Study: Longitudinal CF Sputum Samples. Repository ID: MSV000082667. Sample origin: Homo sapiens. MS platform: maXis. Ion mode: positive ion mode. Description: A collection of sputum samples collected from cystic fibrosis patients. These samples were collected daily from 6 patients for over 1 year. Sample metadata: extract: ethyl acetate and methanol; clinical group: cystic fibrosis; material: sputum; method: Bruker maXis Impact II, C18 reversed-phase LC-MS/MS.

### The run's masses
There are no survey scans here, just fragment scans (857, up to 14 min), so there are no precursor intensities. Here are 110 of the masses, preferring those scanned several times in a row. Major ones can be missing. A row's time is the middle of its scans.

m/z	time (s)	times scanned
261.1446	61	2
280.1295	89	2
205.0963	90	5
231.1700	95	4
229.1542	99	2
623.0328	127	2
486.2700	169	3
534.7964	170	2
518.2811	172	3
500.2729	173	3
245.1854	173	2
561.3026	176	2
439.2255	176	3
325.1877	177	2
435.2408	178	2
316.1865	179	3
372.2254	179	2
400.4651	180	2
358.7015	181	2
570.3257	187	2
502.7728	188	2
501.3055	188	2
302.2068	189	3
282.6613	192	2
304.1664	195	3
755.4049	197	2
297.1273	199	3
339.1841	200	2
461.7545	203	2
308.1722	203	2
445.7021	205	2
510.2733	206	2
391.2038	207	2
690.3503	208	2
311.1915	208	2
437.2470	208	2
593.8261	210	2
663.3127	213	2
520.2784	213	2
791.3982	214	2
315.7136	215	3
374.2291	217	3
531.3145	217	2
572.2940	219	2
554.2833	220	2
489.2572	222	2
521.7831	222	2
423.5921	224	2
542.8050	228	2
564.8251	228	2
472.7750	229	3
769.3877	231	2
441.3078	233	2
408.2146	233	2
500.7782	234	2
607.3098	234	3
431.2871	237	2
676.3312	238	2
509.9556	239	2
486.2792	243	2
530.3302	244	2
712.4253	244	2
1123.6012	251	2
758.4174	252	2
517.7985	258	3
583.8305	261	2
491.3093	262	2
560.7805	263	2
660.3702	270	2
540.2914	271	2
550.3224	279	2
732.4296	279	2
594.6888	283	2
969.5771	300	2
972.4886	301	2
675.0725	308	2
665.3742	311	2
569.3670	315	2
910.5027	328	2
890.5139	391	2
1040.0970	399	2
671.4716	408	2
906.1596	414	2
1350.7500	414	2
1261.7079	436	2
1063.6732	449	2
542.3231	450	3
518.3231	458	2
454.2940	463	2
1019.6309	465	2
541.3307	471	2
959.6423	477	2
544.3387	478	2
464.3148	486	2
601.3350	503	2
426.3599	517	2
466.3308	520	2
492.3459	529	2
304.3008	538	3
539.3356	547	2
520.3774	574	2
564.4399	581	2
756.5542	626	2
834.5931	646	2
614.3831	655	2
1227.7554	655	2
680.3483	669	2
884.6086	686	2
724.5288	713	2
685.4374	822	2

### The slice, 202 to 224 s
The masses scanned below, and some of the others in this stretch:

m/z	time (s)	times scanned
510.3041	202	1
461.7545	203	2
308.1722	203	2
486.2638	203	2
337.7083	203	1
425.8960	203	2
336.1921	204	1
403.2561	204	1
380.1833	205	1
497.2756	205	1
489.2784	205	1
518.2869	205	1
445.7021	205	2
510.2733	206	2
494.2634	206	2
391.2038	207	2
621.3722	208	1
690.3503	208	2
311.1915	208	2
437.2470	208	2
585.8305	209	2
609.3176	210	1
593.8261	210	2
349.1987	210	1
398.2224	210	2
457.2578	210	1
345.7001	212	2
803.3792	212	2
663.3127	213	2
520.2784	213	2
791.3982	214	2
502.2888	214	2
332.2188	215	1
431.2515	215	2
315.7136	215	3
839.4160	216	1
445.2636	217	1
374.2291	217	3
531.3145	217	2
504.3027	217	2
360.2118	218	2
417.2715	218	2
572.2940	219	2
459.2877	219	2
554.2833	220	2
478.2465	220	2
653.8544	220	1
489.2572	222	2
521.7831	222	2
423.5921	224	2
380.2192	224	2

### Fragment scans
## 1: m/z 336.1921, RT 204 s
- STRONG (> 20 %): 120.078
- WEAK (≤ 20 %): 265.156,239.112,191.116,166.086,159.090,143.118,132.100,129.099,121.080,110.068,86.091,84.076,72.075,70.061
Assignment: C17H26N3O4+; most likely C17H25N3O4 as [M+H]+. No structure assigned. A better scan would help confirm this.
Possible structures for C17H25N3O4 [M+H]+ (probability): Phe-Leu-Gly, CC(C)CC(NC(=O)C(N)Cc1ccccc1)C(=O)NCC(=O)O (10%); Phe-Ile-Gly, CCC(C)C(NC(=O)C(N)Cc1ccccc1)C(=O)NCC(=O)O (9%); other (81%)

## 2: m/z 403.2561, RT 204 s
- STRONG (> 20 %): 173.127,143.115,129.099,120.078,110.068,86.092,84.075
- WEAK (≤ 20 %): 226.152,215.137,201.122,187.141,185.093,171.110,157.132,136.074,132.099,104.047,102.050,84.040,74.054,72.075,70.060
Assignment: Composition C18H35N4O6+; not identified further. A better scan would help confirm this.

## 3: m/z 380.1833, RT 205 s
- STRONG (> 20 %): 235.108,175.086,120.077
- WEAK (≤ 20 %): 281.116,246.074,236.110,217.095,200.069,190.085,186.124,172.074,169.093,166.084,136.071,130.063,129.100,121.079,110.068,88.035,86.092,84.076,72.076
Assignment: [M+H]+ of C18H25N3O6; a weak lead is Asp-Phe-Val, CC(C)C(NC(=O)C(Cc1ccccc1)NC(=O)C(N)CC(=O)O)C(=O)O or something close to it. Class: Polypeptides.
Assigned peaks: 175.086 = C10H11N2O+; 186.124 = C8H16N3O2+; 235.108 = C12H15N2O3+

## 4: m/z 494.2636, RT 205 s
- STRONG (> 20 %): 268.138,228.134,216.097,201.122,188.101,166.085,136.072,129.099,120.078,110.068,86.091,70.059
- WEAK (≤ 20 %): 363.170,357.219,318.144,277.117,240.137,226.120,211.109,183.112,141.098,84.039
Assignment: Best ion formula, uncertain: C23H36N5O7+. A better scan would help confirm this.
Assigned peaks: 166.085 = C7H10N4O+•; 183.112 = C7H13N5O+•; 211.109 = C10H15N2O3+; 216.097 = C8H14N3O4+; 228.134 = C10H18N3O3+; 240.137 = C16H18NO+; 268.138 = C10H22NO7+; 318.144 = C16H20N3O4+; 357.219 = C21H29N2O3+; 363.170 = C22H23N2O3+

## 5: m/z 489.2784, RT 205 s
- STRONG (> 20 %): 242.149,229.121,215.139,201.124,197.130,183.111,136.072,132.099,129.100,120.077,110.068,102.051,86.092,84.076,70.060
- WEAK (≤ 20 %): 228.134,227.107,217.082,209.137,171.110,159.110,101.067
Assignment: No confident match or formula.

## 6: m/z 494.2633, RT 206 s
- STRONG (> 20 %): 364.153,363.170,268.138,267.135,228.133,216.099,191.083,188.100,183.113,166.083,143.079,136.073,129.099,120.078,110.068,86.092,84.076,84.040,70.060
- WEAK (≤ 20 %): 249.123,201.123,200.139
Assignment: Best ion formula, uncertain: C23H36N5O7+. A better scan would help confirm this.
Assigned peaks: 183.113 = C9H15N2O2+; 200.139 = C9H18N3O2+; 249.123 = C13H17N2O3+; 267.135 = C13H19N2O4+; 268.138 = C10H22NO7+; 363.170 = C22H23N2O3+

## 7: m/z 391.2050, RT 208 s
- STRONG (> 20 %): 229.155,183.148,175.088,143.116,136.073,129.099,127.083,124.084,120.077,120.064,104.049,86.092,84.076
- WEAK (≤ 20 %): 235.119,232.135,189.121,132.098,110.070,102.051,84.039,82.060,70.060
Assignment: Low-mass fragments fit 104.049 C7H6N+.

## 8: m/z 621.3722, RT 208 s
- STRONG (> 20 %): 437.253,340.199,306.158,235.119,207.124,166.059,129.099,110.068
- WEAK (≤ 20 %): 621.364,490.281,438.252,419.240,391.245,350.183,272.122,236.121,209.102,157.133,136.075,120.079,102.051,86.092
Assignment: C29H49N8O7+; most likely C29H48N8O7 as [M+H]+. No structure assigned. A better scan would help confirm this.
Assigned peaks: 209.102 = C8H17O6+; 272.122 = C9H16N6O4+•; 350.183 = C16H24N5O4+; 419.240 = C20H31N6O4+

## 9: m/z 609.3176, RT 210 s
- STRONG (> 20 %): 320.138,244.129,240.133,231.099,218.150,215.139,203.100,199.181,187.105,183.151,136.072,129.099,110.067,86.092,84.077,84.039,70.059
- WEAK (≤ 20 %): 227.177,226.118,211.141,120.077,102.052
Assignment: Best ion formula, uncertain: C28H43N6O9+. The selected precursor is its M+2 isotope peak.

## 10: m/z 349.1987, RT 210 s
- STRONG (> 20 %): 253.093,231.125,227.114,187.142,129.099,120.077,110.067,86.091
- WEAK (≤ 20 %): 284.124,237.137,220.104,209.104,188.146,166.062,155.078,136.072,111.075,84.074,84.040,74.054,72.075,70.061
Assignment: No annotation.

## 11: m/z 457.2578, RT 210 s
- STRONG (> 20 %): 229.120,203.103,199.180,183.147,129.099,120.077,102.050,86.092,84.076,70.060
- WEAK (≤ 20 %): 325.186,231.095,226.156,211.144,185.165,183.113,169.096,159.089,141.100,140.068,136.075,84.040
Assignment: No annotation.

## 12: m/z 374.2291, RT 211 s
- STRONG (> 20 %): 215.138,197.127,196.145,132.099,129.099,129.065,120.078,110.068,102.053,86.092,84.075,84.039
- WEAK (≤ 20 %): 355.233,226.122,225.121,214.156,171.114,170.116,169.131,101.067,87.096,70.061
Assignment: Composition C17H32N3O6+; not identified further. A better scan would help confirm this.

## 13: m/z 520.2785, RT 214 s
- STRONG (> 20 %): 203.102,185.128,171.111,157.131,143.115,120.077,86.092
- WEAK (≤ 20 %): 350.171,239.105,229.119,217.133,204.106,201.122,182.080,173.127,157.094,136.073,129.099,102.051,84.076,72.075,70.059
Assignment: Best ion formula, uncertain: C25H38N5O7+.
Assigned peaks: 182.080 = C9H12NO3+; 229.119 = C10H17N2O4+; 239.105 = C14H13N3O+•; 350.171 = C17H24N3O5+

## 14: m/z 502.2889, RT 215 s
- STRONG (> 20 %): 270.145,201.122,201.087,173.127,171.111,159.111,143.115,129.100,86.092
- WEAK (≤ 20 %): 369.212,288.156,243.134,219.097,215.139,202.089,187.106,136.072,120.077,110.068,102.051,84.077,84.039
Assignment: C22H40N5O8+; most likely C22H39N5O8 as [M+H]+. No structure assigned. A better scan would help confirm this.
Assigned peaks: 201.087 = C8H13N2O4+; 219.097 = C8H15N2O5+; 243.134 = C11H19N2O4+; 270.145 = C12H20N3O4+; 288.156 = C12H22N3O5+

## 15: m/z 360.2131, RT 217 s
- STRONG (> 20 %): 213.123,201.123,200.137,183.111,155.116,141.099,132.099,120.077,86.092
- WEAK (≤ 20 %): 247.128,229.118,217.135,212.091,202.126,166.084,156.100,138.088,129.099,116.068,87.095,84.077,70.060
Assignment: Best ion formula, uncertain: C16H30N3O6+. A better scan would help confirm this.

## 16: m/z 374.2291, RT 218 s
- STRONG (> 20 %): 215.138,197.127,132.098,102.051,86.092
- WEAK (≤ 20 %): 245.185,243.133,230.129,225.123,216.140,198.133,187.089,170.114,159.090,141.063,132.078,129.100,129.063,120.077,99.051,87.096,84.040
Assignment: Composition C17H32N3O6+; not identified further. A better scan would help confirm this.

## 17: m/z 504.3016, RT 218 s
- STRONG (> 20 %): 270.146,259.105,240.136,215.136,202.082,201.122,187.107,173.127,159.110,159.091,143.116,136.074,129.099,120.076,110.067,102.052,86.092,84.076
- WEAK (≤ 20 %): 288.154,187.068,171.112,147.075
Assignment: Best ion formula, uncertain: C21H46NO12+. The call may need more than this one scan. Some main peaks are unassigned, so the spectrum may be mixed.

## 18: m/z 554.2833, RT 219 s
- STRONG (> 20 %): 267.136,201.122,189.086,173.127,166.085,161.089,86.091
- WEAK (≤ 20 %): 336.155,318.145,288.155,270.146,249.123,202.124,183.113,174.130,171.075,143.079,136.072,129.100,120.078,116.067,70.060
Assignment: C25H40N5O9+; most likely C25H39N5O9 as [M+H]+. No structure assigned.
Assigned peaks: 166.085 = C7H10N4O+•; 183.113 = C9H15N2O2+; 249.123 = C13H17N2O3+; 267.136 = C16H17N3O+•; 270.146 = C12H20N3O4+; 288.155 = C12H22N3O5+; 318.145 = C16H20N3O4+; 336.155 = C16H22N3O5+
Possible structures for C25H39N5O9 [M+H]+ (probability): CC(C)CC(NC(=O)C(N)CO)C(=O)NC(CO)C(=O)NC(C(=O)NC(Cc1ccccc1)C(=O)O)C(C)O (in silico) (7%); CCC(C)C(NC(=O)C(N)CO)C(=O)NC(CO)C(=O)NC(C(=O)NC(Cc1ccccc1)C(=O)O)C(C)O (in silico) (4%); other (89%)

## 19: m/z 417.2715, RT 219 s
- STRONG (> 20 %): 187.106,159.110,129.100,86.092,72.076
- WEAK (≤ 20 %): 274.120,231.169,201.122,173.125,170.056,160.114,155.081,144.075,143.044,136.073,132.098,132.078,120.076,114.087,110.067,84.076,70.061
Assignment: Composition C19H37N4O6+; not identified further. A better scan would help confirm this.

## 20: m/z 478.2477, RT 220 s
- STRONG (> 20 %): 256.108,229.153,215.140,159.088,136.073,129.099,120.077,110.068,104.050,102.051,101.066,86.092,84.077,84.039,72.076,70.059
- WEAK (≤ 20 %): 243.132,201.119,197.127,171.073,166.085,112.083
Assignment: Low-mass fragments fit 104.050 C7H6N+.

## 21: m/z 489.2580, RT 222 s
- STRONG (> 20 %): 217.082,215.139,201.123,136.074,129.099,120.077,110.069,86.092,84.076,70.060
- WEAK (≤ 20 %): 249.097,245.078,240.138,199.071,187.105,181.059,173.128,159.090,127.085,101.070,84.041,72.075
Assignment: C21H37N4O9+; most likely C21H36N4O9 as [M+H]+. No structure assigned. A better scan would help confirm this.
Assigned peaks: 173.128 = C8H17N2O2+; 199.071 = C8H11N2O4+; 217.082 = C8H13N2O5+; 240.138 = C16H18NO+; 245.078 = C9H13N2O6+; 249.097 = C10H17O7+

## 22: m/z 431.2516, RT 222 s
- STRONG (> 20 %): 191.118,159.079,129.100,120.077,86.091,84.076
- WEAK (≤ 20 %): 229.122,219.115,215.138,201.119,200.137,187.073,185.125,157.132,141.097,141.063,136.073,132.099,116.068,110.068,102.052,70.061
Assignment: Best ion formula, uncertain: C19H35N4O7+. The call may need more than this one scan.

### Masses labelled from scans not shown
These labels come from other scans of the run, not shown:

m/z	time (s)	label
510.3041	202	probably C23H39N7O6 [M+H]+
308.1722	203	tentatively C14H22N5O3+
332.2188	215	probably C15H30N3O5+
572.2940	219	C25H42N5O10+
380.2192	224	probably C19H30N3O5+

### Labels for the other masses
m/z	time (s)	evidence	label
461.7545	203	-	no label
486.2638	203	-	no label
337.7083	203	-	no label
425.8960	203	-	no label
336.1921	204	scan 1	probably C17H25N3O4 [M+H]+
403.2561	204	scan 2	probably C18H35N4O6+
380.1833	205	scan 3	tentatively Asp-Phe-Val or an isomer, C18H25N3O6 [M+H]+
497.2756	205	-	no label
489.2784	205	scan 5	no label
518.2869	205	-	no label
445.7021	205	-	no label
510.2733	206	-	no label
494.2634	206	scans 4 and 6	tentatively C23H36N5O7+
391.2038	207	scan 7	no label
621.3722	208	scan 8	probably C29H48N8O7 [M+H]+
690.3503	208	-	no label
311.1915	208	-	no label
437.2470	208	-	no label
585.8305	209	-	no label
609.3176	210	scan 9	perhaps an isotope peak of C28H43N6O9+
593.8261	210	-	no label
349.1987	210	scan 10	no label
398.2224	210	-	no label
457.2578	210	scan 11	no label
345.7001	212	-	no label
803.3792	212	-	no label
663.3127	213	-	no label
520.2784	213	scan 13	tentatively C25H38N5O7+
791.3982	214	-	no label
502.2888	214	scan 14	probably C22H39N5O8 [M+H]+
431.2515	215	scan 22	tentatively C19H35N4O7+
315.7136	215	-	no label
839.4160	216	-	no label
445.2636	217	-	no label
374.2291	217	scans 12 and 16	probably C17H32N3O6+
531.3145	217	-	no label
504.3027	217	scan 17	tentatively C21H46NO12+ (the spectrum may be mixed)
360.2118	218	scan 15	tentatively C16H30N3O6+
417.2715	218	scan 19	probably C19H37N4O6+
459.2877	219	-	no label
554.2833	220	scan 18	probably C25H39N5O9 [M+H]+
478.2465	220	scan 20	no label
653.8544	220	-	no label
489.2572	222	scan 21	probably C21H36N4O9 [M+H]+
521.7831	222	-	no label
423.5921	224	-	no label